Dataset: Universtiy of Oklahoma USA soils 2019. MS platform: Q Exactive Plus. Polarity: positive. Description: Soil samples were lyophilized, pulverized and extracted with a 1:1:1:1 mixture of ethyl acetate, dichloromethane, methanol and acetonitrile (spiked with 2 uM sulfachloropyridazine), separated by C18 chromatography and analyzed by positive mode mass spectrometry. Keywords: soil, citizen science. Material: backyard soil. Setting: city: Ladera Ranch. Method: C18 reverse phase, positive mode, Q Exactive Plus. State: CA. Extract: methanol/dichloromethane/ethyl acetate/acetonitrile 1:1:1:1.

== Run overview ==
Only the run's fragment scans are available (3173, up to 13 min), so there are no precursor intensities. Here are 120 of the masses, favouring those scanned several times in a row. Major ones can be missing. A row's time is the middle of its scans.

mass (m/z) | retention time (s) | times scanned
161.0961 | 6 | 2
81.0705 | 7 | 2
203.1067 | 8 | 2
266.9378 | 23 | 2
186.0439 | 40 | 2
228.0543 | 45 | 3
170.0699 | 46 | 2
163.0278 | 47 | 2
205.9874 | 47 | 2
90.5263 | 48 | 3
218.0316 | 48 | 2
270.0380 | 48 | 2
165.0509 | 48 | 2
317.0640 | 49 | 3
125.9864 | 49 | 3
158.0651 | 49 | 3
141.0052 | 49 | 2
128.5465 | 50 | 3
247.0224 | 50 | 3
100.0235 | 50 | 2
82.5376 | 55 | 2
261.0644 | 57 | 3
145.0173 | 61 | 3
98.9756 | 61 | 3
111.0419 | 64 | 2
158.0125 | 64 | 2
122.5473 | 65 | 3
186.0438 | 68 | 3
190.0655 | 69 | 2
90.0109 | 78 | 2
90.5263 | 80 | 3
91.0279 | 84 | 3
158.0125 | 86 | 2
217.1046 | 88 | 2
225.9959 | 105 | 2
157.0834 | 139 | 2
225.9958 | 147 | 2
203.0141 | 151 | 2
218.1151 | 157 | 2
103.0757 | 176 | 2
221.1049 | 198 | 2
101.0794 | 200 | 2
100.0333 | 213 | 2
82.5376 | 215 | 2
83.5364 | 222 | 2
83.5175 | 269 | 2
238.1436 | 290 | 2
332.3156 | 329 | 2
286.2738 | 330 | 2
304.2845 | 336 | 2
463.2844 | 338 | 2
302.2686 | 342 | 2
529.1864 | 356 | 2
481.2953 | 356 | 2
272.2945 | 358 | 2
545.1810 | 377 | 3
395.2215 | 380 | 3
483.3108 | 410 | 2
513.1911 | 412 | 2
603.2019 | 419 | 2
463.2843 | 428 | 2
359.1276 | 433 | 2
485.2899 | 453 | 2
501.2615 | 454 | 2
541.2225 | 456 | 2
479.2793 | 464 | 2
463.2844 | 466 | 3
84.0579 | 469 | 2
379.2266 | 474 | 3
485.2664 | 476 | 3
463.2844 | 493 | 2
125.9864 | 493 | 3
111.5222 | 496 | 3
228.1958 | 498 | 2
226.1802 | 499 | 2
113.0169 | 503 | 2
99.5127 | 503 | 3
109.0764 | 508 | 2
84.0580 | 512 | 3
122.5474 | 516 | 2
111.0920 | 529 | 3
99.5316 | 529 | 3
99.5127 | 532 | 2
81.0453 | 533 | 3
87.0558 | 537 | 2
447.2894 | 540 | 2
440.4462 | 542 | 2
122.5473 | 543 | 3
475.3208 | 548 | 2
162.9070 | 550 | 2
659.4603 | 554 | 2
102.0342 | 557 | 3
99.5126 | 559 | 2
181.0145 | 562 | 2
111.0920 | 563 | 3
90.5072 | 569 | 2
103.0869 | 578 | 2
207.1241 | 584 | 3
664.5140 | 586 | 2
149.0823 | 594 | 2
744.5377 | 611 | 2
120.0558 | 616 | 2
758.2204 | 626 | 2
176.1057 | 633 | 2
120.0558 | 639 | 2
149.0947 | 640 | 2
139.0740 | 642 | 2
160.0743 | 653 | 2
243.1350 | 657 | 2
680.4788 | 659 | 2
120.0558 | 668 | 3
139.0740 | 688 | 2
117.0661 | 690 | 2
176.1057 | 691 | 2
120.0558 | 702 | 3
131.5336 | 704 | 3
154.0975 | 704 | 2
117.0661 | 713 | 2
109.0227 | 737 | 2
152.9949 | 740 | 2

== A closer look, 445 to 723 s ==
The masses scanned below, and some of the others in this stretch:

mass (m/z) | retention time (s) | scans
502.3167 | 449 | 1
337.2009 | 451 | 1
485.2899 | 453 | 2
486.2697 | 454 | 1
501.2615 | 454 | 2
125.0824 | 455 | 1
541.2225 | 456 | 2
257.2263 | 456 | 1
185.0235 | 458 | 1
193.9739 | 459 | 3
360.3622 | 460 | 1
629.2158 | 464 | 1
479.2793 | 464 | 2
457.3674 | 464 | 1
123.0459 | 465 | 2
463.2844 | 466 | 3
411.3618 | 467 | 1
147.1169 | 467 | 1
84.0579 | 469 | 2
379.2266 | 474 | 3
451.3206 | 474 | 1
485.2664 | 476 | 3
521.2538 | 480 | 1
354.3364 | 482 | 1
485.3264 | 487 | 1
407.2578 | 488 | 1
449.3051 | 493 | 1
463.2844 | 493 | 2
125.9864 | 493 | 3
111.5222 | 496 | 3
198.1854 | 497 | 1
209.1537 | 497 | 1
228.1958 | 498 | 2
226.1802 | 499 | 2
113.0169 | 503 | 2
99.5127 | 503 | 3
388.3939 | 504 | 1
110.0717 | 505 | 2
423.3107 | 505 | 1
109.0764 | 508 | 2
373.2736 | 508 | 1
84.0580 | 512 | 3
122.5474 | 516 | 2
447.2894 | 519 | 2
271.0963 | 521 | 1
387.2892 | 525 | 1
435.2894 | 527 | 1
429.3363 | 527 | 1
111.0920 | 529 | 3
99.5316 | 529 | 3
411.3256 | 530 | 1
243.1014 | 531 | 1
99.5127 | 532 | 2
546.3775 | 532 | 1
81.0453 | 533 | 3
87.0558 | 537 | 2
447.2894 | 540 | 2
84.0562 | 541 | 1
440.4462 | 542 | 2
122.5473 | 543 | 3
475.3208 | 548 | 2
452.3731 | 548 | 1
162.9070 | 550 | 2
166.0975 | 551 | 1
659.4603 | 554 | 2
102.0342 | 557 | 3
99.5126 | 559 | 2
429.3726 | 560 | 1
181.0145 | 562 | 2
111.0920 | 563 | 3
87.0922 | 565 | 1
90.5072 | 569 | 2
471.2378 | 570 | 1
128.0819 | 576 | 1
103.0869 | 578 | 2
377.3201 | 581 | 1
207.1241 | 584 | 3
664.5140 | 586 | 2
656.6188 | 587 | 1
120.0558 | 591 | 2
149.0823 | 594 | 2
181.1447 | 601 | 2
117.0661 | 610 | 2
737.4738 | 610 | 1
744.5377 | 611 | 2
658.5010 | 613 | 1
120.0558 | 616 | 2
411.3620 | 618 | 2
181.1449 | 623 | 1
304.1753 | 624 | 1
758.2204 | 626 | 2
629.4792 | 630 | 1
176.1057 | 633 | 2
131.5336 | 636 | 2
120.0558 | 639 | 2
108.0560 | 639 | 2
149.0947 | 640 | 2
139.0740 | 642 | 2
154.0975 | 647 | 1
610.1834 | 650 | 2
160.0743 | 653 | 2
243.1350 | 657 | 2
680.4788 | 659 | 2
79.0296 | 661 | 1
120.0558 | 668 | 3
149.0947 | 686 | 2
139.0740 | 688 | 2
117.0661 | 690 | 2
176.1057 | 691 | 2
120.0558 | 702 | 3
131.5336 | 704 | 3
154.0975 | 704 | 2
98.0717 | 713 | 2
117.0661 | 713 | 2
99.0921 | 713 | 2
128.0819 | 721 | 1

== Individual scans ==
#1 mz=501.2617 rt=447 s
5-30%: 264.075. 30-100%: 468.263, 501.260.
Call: Candidate ion formulas, none certain: C30H38NaO5+, score 0.15.

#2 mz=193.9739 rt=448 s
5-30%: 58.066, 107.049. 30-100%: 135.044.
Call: No annotation.

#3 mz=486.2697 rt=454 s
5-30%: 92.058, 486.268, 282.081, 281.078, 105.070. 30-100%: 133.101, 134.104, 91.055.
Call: By mass alone: 133.101 C10H13+, 105.070 C8H9+, 91.055 C7H7+. Commonly read as 91.055 (benzyl or tropylium), though other structures fit.

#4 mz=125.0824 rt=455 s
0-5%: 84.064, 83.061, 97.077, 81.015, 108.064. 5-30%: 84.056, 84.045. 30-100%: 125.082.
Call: By mass alone: 97.077 C5H9N2+, 84.045 C4H6NO+, 83.061 C4H7N2+. Commonly read as 84.045 (glutamate or glutamine fragment), though other structures fit.

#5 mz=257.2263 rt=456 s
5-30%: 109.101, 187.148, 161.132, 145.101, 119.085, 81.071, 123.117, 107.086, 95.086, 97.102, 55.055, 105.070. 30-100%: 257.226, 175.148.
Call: The ion is C19H29+. Confidence 1.00.
Assigned peaks:
  55.055 = C4H7+
  81.071 = C6H9+
  95.086 = C7H11+
  97.102 = C7H13+
  105.070 = C8H9+
  107.086 = C8H11+
  109.101 = C8H13+
  119.085 = C9H11+
  123.117 = C9H15+
  145.101 = C11H13+
  161.132 = C12H17+
  175.148 = C13H19+
  187.148 = C14H19+
  257.226 = precursor

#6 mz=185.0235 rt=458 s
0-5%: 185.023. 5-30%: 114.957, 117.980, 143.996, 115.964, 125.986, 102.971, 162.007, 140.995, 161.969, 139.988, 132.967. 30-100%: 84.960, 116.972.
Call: Reads as inorganic or metal-containing ion. Confidence 0.80.

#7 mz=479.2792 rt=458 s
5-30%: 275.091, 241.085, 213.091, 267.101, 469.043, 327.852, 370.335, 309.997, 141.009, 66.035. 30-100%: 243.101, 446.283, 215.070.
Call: Best ion formula, uncertain: C30H39O5+. Confidence 0.53.
Assigned peaks:
  213.091 = C14H13O2+
  215.070 = C13H11O3+
  241.085 = C15H13O3+
  243.101 = C15H15O3+
  267.101 = C17H15O3+
  275.091 = C15H15O5+

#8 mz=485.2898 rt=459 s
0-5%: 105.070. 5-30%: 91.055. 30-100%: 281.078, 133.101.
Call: Best ion formula, uncertain: C29H41O6+.

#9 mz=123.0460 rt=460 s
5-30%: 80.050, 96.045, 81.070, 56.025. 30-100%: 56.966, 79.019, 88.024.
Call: By mass alone: 79.019 C5H3O+.

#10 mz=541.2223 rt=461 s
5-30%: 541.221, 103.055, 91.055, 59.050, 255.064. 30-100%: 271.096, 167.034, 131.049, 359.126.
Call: By mass alone: 103.055 C8H7+, 91.055 C7H7+, 59.050 C3H7O+. Candidate ion formulas, none certain: C25H37N2O9S+, score 0.10.

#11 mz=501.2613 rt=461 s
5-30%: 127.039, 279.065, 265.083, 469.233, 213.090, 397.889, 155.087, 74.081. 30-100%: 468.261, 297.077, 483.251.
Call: Precursor loses H2O to 483.251. By mass alone: 127.039 C6H7O3+. Candidate ion formulas, none certain: C27H37N2O7+, score 0.33.

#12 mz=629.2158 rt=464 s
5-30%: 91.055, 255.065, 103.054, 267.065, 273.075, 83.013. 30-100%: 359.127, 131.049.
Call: By mass alone: 103.054 C8H7+, 91.055 C7H7+, 83.013 C4H3O2+. Commonly read as 91.055 (benzyl or tropylium), though other structures fit. Candidate ion formulas, none certain: C39H33O8+, score 0.22.

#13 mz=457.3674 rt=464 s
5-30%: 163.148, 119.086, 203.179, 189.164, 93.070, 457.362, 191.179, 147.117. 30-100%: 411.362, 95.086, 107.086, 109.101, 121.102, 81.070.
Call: C30H49O3+; most likely C30H48O3 as [M+H]+. No structure assigned. Confidence 0.95. Likely class: Prenol lipids.
Assigned peaks:
  81.070 = C6H9+
  93.070 = C7H9+
  95.086 = C7H11+
  107.086 = C8H11+
  109.101 = C8H13+
  119.086 = C9H11+
  121.102 = C9H13+
  147.117 = C11H15+
  163.148 = C12H19+
  189.164 = C14H21+
  191.179 = C14H23+
  203.179 = C15H23+
  411.362 = C29H47O+

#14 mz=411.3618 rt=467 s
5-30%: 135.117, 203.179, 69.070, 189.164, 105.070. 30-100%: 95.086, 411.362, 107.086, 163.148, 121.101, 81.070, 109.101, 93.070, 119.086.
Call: The ion is C29H47O+. Confidence 1.00.
Assigned peaks:
  69.070 = C5H9+
  81.070 = C6H9+
  93.070 = C7H9+
  95.086 = C7H11+
  105.070 = C8H9+
  107.086 = C8H11+
  109.101 = C8H13+
  119.086 = C9H11+
  121.101 = C9H13+
  135.117 = C10H15+
  163.148 = C12H19+
  189.164 = C14H21+
  203.179 = C15H23+
  411.362 = precursor

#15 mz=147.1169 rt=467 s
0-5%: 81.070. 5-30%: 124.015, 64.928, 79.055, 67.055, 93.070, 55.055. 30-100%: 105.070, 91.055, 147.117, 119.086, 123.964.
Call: The ion is C11H15+. Confidence 1.00.
Assigned peaks:
  55.055 = C4H7+
  67.055 = C5H7+
  79.055 = C6H7+
  81.070 = C6H9+
  91.055 = C7H7+
  93.070 = C7H9+
  105.070 = C8H9+
  119.086 = C9H11+
  147.117 = precursor

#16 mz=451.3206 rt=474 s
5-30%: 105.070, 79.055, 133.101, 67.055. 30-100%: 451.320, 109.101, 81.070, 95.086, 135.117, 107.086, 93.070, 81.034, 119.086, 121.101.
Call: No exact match. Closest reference: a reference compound, CC(=CCCC(C)C1CCC2(C)C3=CCC4C(C)(C)C(=O)CCC4(C)C3CCC12C)C(=O)O ([M+H]+ 455.3520), shifted by -4.0313 (-H4). That gives C30H42O3 ([M+H]+). Most simply four fewer hydrogens (two more double bonds or rings), position undetermined. Treat the relationship as a lead only.
Assigned peaks:
  67.055 = C5H7+
  79.055 = C6H7+
  81.070 = C6H9+
  93.070 = C7H9+
  95.086 = C7H11+
  105.070 = C8H9+
  107.086 = C8H11+
  109.101 = C8H13+
  119.086 = C9H11+
  121.101 = C9H13+
  133.101 = C10H13+
  135.117 = C10H15+
  451.320 = precursor

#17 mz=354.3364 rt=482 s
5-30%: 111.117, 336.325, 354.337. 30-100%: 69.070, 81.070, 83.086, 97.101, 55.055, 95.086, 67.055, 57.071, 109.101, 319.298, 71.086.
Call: The ion is C22H44NO2+. Confidence 1.00.
Assigned peaks:
  55.055 = C4H7+
  57.071 = C4H9+
  67.055 = C5H7+
  69.070 = C5H9+
  71.086 = C5H11+
  81.070 = C6H9+
  83.086 = C6H11+
  95.086 = C7H11+
  97.101 = C7H13+
  109.101 = C8H13+
  111.117 = C8H15+
  336.325 = C22H42NO+
  354.337 = precursor

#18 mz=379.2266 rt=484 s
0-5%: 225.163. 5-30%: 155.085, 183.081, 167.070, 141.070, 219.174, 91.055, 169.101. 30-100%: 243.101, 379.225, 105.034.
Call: Best ion formula, uncertain: C25H31O3+. Confidence 0.56.
Assigned peaks:
  91.055 = C7H7+
  105.034 = C7H5O+
  141.070 = C11H9+
  155.085 = C12H11+
  167.070 = C9H11O3+
  169.101 = C13H13+
  183.081 = C13H11O+
  225.163 = C17H21+
  243.101 = C15H15O3+
  379.225 = precursor

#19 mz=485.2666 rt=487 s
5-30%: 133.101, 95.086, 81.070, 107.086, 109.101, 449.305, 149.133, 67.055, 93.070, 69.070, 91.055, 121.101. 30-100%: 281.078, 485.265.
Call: Candidate ion formulas, none certain: C25H42O7P+, score 0.71. Top candidate: [M+H]+ of C25H41O7P. If C25H42O7P+: peaks explained: 281.078 C10H18O7P+, 149.133 C11H17+, 133.101 C10H13+, 121.101 C9H13+, 109.101 C8H13+, 107.086 C8H11+, 95.086 C7H11+, 93.070 C7H9+, 91.055 C7H7+, 81.070 C6H9+, 69.070 C5H9+, 67.055 C5H7+.

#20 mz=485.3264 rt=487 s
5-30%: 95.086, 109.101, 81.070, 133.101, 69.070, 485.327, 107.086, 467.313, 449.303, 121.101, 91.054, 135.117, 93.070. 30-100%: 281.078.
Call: The ion is C30H45O5+.

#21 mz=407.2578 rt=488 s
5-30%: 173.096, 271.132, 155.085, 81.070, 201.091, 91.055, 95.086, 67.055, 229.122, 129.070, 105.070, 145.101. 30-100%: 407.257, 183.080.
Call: Candidate ion formulas, none certain: C27H35O3+, score 0.83. If C27H35O3+: fragments: 271.132 C17H19O3+, 229.122 C15H17O2+, 201.091 C13H13O2+, 183.080 C13H11O+, 173.096 C12H13O+, 155.085 C12H11+, 145.101 C11H13+, 129.070 C10H9+, 105.070 C8H9+, 95.086 C7H11+, 91.055 C7H7+, 81.070 C6H9+, 67.055 C5H7+.

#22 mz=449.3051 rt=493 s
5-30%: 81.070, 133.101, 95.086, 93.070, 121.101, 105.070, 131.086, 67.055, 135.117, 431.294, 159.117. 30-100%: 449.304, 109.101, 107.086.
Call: The ion is C30H41O3+. Confidence 0.98. Likely class: Prenol lipids.
Assigned peaks:
  67.055 = C5H7+
  81.070 = C6H9+
  93.070 = C7H9+
  95.086 = C7H11+
  105.070 = C8H9+
  107.086 = C8H11+
  109.101 = C8H13+
  121.101 = C9H13+
  131.086 = C10H11+
  133.101 = C10H13+
  135.117 = C10H15+
  159.117 = C12H15+
  431.294 = C30H39O2+
  449.304 = precursor

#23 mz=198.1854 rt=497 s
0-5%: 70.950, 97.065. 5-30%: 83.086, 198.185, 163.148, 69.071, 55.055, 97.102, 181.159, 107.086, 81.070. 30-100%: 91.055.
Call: The ion is C12H24NO+. Confidence 1.00. Likely class: Fatty Acyls.
Possible structures for C12H25NO2 [M+H-H2O]+ (probability):
  3-hydroxydodecanamide, CCCCCCCCCC(O)CC(N)=O, p=0.07
  CCCCCCC(O)CCCCC(N)=O (in silico), p=0.03
  none of these, p=0.90
Assigned peaks:
  55.055 = C4H7+
  69.071 = C5H9+
  81.070 = C6H9+
  83.086 = C6H11+
  91.055 = C7H7+
  97.065 = C6H9O+
  97.102 = C7H13+
  107.086 = C8H11+
  163.148 = C12H19+
  181.159 = C12H21O+
  198.185 = precursor

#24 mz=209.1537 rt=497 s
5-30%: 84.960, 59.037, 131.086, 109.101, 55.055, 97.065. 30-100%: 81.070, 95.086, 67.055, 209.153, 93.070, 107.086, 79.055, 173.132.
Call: The ion is C13H21O2+. Confidence 1.00.
Assigned peaks:
  55.055 = C4H7+
  67.055 = C5H7+
  79.055 = C6H7+
  81.070 = C6H9+
  93.070 = C7H9+
  95.086 = C7H11+
  97.065 = C6H9O+
  107.086 = C8H11+
  109.101 = C8H13+
  131.086 = C10H11+
  173.132 = C13H17+
  209.153 = precursor

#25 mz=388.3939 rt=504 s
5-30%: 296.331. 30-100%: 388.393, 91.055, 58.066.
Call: The ion is C27H50N+. Confidence 1.00. Likely class: Benzene and substituted derivatives.
Assigned peaks:
  58.066 = C3H8N+
  91.055 = C7H7+
  296.331 = C20H42N+
  388.393 = precursor

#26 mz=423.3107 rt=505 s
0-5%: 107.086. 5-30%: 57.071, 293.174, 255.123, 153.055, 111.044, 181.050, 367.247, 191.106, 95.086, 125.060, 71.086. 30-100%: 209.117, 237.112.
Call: C25H43O5+; most likely C25H42O5 as [M+H]+. No structure assigned. Confidence 0.86.
Assigned peaks:
  57.071 = C4H9+
  71.086 = C5H11+
  95.086 = C7H11+
  107.086 = C8H11+
  111.044 = C6H7O2+
  125.060 = C7H9O2+
  153.055 = C8H9O3+
  181.050 = C9H9O4+
  191.106 = C12H15O2+
  209.117 = C12H17O3+
  237.112 = C13H17O4+
  255.123 = C13H19O5+
  367.247 = C21H35O5+

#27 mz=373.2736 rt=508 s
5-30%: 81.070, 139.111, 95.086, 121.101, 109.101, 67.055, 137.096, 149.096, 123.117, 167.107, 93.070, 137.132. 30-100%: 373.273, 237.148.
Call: The ion is C24H37O3+. Confidence 1.00.
Assigned peaks:
  67.055 = C5H7+
  81.070 = C6H9+
  93.070 = C7H9+
  95.086 = C7H11+
  109.101 = C8H13+
  121.101 = C9H13+
  123.117 = C9H15+
  137.096 = C9H13O+
  137.132 = C10H17+
  139.111 = C9H15O+
  149.096 = C10H13O+
  167.107 = C10H15O2+
  237.148 = C14H21O3+
  373.273 = precursor

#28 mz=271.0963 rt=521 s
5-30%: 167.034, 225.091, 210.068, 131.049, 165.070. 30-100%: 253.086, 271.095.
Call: C16H15O4+; most likely C16H14O4 as [M+H]+. No structure assigned. Confidence 0.97.
Possible structures for C16H14O4 [M+H]+ (probability):
  5-hydroxy-7-methoxy-2-phenyl-2,3-dihydrochromen-4-one, COc1cc(O)c2c(c1)OC(c1ccccc1)CC2=O, p=0.26
  none of these, p=0.74
Assigned peaks:
  131.049 = C9H7O+
  165.070 = C13H9+
  167.034 = C8H7O4+
  225.091 = C15H13O2+
  253.086 = C16H13O3+
  271.095 = precursor

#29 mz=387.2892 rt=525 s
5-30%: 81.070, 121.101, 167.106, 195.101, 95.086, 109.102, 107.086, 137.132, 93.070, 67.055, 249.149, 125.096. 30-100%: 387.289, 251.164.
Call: The ion is C25H39O3+. Confidence 0.99.
Assigned peaks:
  67.055 = C5H7+
  81.070 = C6H9+
  93.070 = C7H9+
  95.086 = C7H11+
  107.086 = C8H11+
  109.102 = C8H13+
  121.101 = C9H13+
  125.096 = C8H13O+
  137.132 = C10H17+
  167.106 = C10H15O2+
  195.101 = C11H15O3+
  249.149 = C15H21O3+
  251.164 = C15H23O3+
  387.289 = precursor

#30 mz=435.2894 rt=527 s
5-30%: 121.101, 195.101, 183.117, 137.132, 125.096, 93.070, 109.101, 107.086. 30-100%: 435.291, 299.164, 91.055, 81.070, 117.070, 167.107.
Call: Best ion formula, uncertain: C29H39O3+. Confidence 0.70.
Assigned peaks:
  81.070 = C6H9+
  91.055 = C7H7+
  93.070 = C7H9+
  107.086 = C8H11+
  109.101 = C8H13+
  117.070 = C9H9+
  121.101 = C9H13+
  125.096 = C8H13O+
  137.132 = C10H17+
  167.107 = C10H15O2+
  183.117 = C14H15+
  195.101 = C11H15O3+
  299.164 = C19H23O3+
  435.291 = precursor

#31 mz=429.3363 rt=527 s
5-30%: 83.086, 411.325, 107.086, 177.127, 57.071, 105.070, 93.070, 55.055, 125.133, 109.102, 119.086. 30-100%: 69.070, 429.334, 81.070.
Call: Tentative: Ergosterol peroxide (C28H44O3, [M+H]+), CC(C)C(C)C=CC(C)C1CCC2C1(C)CCC1C23C=CC2(CC(O)CCC12C)OO3, or a close isomer. Compound class: Lipids and lipid-like molecules / Steroids and steroid derivatives.
Assigned peaks:
  55.055 = C4H7+
  57.071 = C4H9+
  69.070 = C5H9+
  81.070 = C6H9+
  83.086 = C6H11+
  93.070 = C7H9+
  105.070 = C8H9+
  107.086 = C8H11+
  109.102 = C8H13+
  119.086 = C9H11+
  125.133 = C9H17+
  411.325 = C28H43O2+
  429.334 = precursor

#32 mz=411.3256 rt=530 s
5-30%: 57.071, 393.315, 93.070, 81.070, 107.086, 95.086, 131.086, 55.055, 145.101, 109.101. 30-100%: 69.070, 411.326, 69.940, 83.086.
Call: Elutes with scan 31, and the two masses fit one molecule, C28H44O3, as [M+H]+ there and [M+H-H2O]+ here. So this ion is probably C28H43O2+.
Assigned peaks:
  55.055 = C4H7+
  57.071 = C4H9+
  69.070 = C5H9+
  81.070 = C6H9+
  83.086 = C6H11+
  93.070 = C7H9+
  95.086 = C7H11+
  107.086 = C8H11+
  109.101 = C8H13+
  131.086 = C10H11+
  145.101 = C11H13+
  393.315 = C28H41O+
  411.326 = precursor

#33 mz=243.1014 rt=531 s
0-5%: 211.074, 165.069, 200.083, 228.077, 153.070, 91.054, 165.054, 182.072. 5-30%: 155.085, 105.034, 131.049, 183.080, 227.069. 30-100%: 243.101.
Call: C15H15O3+; most likely C15H14O3 as [M+H]+. No structure assigned. Confidence 0.71.
Assigned peaks:
  91.054 = C7H7+
  105.034 = C7H5O+
  131.049 = C9H7O+
  153.070 = C12H9+
  155.085 = C12H11+
  165.069 = C13H9+
  182.072 = C13H10O+•
  183.080 = C13H11O+
  200.083 = C13H12O2+•
  228.077 = C14H12O3+•
  243.101 = precursor

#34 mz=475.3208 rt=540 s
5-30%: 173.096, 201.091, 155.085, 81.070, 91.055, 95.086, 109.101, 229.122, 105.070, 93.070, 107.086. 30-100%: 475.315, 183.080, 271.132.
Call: Candidate ion formulas, none certain: C32H43O3+, score 0.82. Top candidate: [M+H]+ of C32H42O3. If C32H43O3+: assigned ions: 271.132 C17H19O3+, 229.122 C15H17O2+, 201.091 C13H13O2+, 183.080 C13H11O+, 173.096 C12H13O+, 155.085 C12H11+, 109.101 C8H13+, 107.086 C8H11+, 105.070 C8H9+, 95.086 C7H11+, 93.070 C7H9+, 91.055 C7H7+, 81.070 C6H9+.

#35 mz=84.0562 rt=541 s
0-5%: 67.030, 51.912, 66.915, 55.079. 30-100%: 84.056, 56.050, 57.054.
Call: By mass alone: 67.030 C3H3N2+, 56.050 C3H6N+.

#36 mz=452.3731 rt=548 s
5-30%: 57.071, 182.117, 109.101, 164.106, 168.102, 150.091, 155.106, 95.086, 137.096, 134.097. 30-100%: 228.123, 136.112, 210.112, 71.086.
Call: Best ion formula, uncertain: C27H50NO4+. Confidence 0.76. Likely class: Fatty Acyls.
Assigned peaks:
  57.071 = C4H9+
  71.086 = C5H11+
  95.086 = C7H11+
  109.101 = C8H13+
  134.097 = C9H12N+
  136.112 = C9H14N+
  137.096 = C9H13O+
  150.091 = C9H12NO+
  155.106 = C9H15O2+
  164.106 = C10H14NO+
  168.102 = C9H14NO2+
  182.117 = C10H16NO2+
  210.112 = C11H16NO3+
  228.123 = C11H18NO4+

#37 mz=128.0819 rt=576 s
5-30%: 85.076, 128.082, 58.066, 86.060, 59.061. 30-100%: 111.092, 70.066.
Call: Best ion formula, uncertain: C5H10N3O+. Some main peaks are unassigned, so the spectrum may be mixed.

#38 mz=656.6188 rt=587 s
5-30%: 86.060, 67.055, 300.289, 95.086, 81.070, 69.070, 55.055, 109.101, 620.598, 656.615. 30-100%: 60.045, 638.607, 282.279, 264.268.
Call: Tentatively the lipid Cer 40:0;O4 (C40H81NO5, [M+H]+). Confidence 0.56.
Assigned peaks:
  55.055 = C4H7+
  60.045 = C2H6NO+
  67.055 = C5H7+
  69.070 = C5H9+
  81.070 = C6H9+
  86.060 = C4H8NO+
  95.086 = C7H11+
  109.101 = C8H13+
  264.268 = C18H34N+
  282.279 = C18H36NO+
  300.289 = C18H38NO2+
  620.598 = C40H78NO3+
  638.607 = C40H80NO4+
  656.615 = precursor

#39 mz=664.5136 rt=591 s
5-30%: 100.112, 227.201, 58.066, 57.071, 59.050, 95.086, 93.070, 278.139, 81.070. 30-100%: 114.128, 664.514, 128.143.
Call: Best ion formula, uncertain: C39H70NO7+. Confidence 0.61.
Assigned peaks:
  57.071 = C4H9+
  58.066 = C3H8N+
  59.050 = C3H7O+
  81.070 = C6H9+
  93.070 = C7H9+
  95.086 = C7H11+
  100.112 = C6H14N+
  114.128 = C7H16N+
  128.143 = C8H18N+
  227.201 = C14H27O2+
  278.139 = C15H20NO4+
  664.514 = precursor

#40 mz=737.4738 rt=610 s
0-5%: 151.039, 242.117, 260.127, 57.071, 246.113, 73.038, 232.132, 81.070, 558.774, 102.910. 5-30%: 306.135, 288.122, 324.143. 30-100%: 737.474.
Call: Best ion formula, uncertain: C46H66NaO6+. This ion alone may not settle the call.

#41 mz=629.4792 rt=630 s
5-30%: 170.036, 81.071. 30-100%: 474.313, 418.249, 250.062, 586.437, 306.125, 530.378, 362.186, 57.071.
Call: By mass alone: 81.071 C6H9+, 57.071 C4H9+.

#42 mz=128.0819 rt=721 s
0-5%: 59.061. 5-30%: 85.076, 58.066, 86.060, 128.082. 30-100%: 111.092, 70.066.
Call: Best ion formula, uncertain: C5H10N3O+. Some main peaks are unassigned, so the spectrum may be mixed.

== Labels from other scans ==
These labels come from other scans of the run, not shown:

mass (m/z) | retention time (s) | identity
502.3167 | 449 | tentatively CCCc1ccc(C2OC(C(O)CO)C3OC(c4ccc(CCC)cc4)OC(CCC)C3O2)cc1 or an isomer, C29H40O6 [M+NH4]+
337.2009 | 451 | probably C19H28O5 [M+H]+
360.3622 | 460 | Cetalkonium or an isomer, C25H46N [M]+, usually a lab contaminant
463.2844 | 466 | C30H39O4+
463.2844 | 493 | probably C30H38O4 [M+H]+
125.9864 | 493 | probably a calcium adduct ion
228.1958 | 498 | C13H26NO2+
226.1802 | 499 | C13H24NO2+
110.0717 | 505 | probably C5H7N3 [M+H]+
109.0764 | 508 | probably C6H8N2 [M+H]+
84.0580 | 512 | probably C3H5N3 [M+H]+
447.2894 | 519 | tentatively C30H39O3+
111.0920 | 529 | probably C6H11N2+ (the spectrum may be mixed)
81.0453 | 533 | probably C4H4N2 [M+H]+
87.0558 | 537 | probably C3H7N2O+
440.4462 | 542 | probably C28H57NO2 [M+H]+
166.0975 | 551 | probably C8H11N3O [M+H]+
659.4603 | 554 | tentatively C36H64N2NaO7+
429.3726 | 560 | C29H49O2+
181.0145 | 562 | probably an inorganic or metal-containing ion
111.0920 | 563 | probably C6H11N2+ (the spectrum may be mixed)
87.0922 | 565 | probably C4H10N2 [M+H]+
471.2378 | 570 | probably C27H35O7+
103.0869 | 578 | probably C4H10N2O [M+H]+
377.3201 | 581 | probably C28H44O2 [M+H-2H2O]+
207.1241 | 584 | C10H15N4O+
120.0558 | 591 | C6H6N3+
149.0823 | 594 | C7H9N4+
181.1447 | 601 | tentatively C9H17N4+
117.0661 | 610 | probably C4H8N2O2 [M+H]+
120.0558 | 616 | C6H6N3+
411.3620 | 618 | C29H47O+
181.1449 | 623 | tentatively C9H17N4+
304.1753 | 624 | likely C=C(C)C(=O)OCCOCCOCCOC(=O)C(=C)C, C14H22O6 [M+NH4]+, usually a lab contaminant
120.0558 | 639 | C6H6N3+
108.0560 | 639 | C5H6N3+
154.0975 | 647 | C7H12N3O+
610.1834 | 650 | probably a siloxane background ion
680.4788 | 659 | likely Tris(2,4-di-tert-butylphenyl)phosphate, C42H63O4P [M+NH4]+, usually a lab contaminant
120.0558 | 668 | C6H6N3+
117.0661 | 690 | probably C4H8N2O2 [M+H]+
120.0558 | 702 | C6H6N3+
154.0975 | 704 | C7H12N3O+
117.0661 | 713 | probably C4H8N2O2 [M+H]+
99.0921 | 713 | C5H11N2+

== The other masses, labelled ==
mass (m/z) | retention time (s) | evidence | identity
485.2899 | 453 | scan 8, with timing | probably [M+H]+ of the molecule that gives 502.3167 (C29H40O6)
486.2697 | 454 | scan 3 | unassigned
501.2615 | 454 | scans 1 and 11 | unassigned
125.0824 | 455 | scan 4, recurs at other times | unassigned (perhaps background, or a peak's tail)
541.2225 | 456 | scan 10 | unassigned
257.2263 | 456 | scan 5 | C19H29+
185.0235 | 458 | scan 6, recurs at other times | probably an inorganic or metal-containing ion (perhaps background, or a peak's tail)
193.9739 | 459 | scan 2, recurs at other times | unassigned (perhaps background, or a peak's tail)
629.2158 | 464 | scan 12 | unassigned
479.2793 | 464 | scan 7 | tentatively C30H39O5+
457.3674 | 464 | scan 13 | probably C30H48O3 [M+H]+
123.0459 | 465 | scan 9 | unassigned
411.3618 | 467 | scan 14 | C29H47O+
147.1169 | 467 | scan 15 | C11H15+
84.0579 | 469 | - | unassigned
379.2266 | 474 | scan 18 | tentatively C25H31O3+
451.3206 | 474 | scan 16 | probably C30H42O3 [M+H]+
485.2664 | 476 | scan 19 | unassigned
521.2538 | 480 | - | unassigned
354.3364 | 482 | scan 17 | C22H44NO2+
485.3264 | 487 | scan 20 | probably C30H45O5+
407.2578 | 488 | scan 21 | unassigned
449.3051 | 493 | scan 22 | C30H41O3+
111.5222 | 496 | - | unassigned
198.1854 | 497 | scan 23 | C12H24NO+
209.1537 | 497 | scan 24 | C13H21O2+
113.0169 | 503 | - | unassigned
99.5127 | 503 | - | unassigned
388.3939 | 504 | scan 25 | C27H50N+
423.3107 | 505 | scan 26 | probably C25H42O5 [M+H]+
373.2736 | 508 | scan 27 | C24H37O3+
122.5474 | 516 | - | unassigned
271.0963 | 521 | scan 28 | probably C16H14O4 [M+H]+
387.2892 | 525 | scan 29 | C25H39O3+
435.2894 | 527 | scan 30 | tentatively C29H39O3+
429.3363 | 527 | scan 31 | tentatively Ergosterol peroxide or an isomer, C28H44O3 [M+H]+
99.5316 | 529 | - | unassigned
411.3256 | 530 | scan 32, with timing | probably [M+H-H2O]+ of the molecule that gives 429.3363 (tentatively Ergosterol peroxide or an isomer)
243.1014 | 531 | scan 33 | probably C15H14O3 [M+H]+
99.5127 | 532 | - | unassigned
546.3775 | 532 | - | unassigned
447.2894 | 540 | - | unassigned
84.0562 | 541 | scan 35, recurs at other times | unassigned (perhaps background, or a peak's tail)
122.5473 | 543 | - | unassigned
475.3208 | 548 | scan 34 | unassigned
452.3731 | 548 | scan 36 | tentatively C27H50NO4+
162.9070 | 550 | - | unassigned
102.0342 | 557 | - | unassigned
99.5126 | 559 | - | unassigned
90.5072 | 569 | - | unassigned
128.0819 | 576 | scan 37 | tentatively C5H10N3O+ (the spectrum may be mixed)
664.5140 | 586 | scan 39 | tentatively C39H70NO7+
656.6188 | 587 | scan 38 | tentatively Cer 40:0;O4, C40H81NO5 [M+H]+
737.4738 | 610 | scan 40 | tentatively C46H66NaO6+
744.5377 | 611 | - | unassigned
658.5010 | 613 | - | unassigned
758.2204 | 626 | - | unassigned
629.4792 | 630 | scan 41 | unassigned
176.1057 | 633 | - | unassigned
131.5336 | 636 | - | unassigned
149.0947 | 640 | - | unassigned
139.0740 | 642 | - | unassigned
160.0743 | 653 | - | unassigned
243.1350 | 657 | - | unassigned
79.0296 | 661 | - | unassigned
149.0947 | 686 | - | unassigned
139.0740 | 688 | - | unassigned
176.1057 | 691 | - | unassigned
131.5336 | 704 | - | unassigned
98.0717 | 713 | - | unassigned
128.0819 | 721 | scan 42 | tentatively C5H10N3O+ (the spectrum may be mixed)

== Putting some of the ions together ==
- At 449 s, 2 masses probably come from one molecule, tentatively CCCc1ccc(C2OC(C(O)CO)C3OC(c4ccc(CCC)cc4)OC(CCC)C3O2)cc1 or an isomer (C29H40O6): 502.3167 [M+NH4]+ and 485.2899 [M+H]+.
- At 527 s, 2 masses probably come from one molecule, tentatively Ergosterol peroxide or an isomer (C28H44O3): 429.3363 [M+H]+ and 411.3256 [M+H-H2O]+.